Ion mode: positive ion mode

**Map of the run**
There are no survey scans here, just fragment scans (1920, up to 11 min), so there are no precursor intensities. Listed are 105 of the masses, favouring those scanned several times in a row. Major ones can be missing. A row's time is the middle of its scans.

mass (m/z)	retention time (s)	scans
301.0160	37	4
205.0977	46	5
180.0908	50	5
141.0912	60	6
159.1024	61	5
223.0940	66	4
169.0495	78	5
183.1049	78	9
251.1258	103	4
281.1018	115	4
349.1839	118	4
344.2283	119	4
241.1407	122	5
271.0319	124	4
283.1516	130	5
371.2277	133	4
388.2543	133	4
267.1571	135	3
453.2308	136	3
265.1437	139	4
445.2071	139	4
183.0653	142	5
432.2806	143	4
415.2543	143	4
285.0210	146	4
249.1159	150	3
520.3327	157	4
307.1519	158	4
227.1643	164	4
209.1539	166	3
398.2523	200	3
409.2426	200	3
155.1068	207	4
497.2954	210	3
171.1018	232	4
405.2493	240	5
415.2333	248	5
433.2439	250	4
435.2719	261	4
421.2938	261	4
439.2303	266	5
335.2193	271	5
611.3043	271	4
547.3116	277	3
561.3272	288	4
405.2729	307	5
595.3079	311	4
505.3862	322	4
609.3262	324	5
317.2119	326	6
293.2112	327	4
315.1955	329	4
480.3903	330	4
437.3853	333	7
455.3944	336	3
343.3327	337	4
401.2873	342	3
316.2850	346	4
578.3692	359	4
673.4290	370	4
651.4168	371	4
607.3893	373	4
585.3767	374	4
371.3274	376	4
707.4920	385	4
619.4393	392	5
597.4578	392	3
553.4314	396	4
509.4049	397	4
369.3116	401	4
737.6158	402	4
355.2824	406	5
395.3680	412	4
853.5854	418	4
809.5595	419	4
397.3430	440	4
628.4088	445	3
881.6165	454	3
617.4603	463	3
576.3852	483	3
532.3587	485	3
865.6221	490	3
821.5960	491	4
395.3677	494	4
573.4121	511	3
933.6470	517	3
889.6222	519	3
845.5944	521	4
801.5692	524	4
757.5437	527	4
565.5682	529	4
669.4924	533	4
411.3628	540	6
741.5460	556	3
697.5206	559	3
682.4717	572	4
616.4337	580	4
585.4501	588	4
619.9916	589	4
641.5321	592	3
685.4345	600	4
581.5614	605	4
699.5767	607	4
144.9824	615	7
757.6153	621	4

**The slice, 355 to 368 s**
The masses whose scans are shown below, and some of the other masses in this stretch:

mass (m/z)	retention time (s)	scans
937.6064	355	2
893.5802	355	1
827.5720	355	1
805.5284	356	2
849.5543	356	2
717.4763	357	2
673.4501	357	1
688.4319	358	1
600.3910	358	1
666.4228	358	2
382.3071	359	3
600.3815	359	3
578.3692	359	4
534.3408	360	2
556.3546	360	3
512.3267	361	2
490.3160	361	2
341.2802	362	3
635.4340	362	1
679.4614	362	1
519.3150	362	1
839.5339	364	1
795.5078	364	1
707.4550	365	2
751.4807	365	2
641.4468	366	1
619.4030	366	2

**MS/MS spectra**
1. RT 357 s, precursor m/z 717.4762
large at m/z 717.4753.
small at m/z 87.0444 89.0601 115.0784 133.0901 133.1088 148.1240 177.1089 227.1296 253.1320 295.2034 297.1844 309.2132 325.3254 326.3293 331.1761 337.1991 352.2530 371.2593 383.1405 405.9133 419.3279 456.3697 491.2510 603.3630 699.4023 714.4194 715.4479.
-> Small ions: 89.0601 C4H9O2+, 87.0444 C4H7O2+.

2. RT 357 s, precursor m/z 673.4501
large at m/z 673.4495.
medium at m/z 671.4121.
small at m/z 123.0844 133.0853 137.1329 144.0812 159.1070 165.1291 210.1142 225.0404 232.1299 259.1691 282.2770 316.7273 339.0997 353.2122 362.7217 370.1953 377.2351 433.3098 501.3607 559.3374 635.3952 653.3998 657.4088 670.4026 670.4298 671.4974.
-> Small ions: 144.0812 C10H10N+, 137.1329 C10H17+.

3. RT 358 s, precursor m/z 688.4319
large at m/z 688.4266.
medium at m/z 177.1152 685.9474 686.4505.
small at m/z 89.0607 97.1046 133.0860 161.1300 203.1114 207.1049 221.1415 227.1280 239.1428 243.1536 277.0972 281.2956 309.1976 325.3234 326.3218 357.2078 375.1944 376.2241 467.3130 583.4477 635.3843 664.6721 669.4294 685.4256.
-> Not annotated.

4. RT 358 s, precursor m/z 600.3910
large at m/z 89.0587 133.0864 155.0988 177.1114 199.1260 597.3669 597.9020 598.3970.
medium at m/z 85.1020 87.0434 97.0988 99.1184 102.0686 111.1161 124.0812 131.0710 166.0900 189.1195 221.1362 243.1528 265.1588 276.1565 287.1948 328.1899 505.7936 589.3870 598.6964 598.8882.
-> Small ions: 131.0710 C6H11O3+, 87.0434 C4H7O2+, 85.1020 C6H13+.

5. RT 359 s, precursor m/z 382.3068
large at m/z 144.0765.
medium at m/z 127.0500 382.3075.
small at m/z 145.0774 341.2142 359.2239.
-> Tentative composition C21H40N3O3+. A better scan would help confirm this. (p = 0.79).
Peak assignments: m/z 127.0500 C5H7N2O2+; m/z 144.0765 C5H10N3O2+; m/z 382.3075 C21H40N3O3+ (precursor)

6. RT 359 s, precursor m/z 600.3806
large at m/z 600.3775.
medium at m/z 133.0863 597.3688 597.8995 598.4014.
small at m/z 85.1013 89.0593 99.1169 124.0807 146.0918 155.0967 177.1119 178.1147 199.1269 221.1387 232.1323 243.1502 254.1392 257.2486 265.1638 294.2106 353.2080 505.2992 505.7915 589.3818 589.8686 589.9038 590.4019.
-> Small ions: 146.0918 C5H12N3O2+, 99.1169 C7H15+, 89.0593 C4H9O2+, 85.1013 C6H13+.

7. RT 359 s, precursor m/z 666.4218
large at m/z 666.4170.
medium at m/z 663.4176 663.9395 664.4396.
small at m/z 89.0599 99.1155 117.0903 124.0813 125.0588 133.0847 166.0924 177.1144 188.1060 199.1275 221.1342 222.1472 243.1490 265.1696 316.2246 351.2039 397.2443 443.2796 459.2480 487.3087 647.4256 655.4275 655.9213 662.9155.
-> Small ions: 89.0599 C4H9O2+.

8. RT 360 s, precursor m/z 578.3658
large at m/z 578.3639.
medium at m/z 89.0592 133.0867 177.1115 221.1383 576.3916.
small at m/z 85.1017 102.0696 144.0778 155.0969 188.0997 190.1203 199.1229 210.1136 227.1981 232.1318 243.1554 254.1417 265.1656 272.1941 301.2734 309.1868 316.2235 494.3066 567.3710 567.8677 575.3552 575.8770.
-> Small ions: 89.0592 C4H9O2+, 85.1017 C6H13+.

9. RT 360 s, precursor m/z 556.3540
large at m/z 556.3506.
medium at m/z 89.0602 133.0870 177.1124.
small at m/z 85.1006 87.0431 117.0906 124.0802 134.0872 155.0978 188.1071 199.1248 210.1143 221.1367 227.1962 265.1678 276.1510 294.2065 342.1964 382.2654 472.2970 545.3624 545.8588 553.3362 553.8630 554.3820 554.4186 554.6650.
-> Small ions: 89.0602 C4H9O2+, 85.1006 C6H13+.

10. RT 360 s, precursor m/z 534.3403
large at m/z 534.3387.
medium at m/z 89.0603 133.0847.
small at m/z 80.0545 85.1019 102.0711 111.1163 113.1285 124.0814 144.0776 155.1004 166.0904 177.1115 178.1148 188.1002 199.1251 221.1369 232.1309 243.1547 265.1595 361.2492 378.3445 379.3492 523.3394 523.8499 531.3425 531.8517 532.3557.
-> Small ions: 111.1163 C8H15+, 89.0603 C4H9O2+, 85.1019 C6H13+.

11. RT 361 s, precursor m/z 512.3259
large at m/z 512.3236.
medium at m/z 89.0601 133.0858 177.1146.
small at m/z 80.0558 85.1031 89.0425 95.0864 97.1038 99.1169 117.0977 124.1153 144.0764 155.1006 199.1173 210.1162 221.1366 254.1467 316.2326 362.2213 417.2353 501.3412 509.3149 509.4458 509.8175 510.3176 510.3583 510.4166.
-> Small ions: 144.0764 C5H10N3O2+, 99.1169 C7H15+, 89.0601 C4H9O2+.

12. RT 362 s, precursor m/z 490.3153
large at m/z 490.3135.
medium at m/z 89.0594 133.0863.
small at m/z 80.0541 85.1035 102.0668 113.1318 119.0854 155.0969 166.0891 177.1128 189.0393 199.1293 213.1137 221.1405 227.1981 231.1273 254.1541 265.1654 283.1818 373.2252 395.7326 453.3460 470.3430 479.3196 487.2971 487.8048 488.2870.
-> Small ions: 119.0854 C9H11+, 113.1318 C8H17+, 89.0594 C4H9O2+.

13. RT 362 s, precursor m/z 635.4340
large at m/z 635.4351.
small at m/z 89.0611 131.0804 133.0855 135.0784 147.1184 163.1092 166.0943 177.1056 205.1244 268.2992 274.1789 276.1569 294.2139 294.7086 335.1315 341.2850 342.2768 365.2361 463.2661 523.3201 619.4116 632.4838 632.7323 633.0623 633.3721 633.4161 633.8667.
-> Composition C31H64NaO11+; not identified further. Another ion of the same compound would help confirm this.

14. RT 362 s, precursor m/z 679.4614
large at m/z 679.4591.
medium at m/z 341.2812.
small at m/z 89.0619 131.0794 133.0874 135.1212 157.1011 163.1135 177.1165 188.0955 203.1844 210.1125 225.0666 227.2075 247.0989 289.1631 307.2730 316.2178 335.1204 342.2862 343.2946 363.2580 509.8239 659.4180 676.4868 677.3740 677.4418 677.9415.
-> Tentative composition C33H68NaO12+. Another ion of the same compound would help confirm this.

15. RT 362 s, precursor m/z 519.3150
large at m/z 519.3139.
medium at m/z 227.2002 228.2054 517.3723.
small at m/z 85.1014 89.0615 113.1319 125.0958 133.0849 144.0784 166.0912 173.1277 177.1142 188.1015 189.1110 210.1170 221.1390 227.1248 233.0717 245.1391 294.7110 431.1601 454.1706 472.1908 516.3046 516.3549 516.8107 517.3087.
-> Small ions: 113.1319 C8H17+, 85.1014 C6H13+.

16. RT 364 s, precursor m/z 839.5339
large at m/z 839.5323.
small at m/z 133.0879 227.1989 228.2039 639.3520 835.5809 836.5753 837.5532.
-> Tentative composition C40H80NaO16+. Another ion of the same compound would help confirm this.

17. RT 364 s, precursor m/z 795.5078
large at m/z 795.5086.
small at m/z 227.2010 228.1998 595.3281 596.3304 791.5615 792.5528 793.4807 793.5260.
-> Composition C38H76NaO15+; not identified further. Another ion of the same compound would help confirm this.

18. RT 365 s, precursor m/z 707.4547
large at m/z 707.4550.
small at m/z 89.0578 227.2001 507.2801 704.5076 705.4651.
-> Tentative composition C34H68NaO13+. A better scan would help confirm this.

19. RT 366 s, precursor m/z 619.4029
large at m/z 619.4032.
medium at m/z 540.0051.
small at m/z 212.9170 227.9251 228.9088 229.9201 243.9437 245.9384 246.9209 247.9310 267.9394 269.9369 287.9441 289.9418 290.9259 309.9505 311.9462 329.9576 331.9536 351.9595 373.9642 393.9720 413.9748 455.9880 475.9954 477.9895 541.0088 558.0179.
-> Tentative composition C30H60NaO11+. A better scan would help confirm this.

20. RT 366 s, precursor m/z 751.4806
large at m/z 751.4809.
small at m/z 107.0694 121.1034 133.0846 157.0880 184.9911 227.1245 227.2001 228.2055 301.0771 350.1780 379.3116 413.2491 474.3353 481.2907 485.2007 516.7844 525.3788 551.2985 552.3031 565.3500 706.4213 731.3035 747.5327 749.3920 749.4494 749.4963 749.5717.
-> Tentative composition C36H72NaO14+. A better scan would help confirm this.

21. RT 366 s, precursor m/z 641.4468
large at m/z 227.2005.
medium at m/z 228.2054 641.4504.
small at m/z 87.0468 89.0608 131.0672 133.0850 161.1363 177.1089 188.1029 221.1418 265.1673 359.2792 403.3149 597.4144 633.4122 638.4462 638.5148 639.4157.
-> Tentative composition C32H65O12+. Another ion of the same compound would help confirm this. (p = 0.79).
Peak assignments: m/z 89.0608 C4H9O2+; m/z 227.2005 C14H27O2+; m/z 641.4504 C32H65O12+ (precursor)

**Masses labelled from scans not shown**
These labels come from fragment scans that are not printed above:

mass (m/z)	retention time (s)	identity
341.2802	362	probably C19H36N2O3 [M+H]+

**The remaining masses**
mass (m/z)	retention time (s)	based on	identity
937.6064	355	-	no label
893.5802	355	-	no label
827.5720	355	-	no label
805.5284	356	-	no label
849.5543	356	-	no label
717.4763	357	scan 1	no label
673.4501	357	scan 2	no label
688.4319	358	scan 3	no label
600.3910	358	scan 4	no label
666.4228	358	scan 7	no label
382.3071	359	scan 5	tentatively C21H40N3O3+
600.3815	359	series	likely a PEG-type polymer or detergent, one of a series 44.026 Da apart in neutral mass
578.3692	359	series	likely a PEG-type polymer or detergent, one of a series 44.026 Da apart in neutral mass
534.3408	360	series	likely a PEG-type polymer or detergent, one of a series 44.026 Da apart in neutral mass
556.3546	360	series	likely a PEG-type polymer or detergent, one of a series 44.026 Da apart in neutral mass
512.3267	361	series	likely a PEG-type polymer or detergent, one of a series 44.026 Da apart in neutral mass
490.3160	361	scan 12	no label
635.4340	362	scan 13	probably C31H64NaO11+
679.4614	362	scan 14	tentatively C33H68NaO12+
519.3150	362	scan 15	no label
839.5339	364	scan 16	tentatively C40H80NaO16+
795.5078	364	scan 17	probably C38H76NaO15+
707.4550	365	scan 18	tentatively C34H68NaO13+
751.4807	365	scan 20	tentatively C36H72NaO14+
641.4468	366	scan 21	tentatively C32H65O12+
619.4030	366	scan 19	tentatively C30H60NaO11+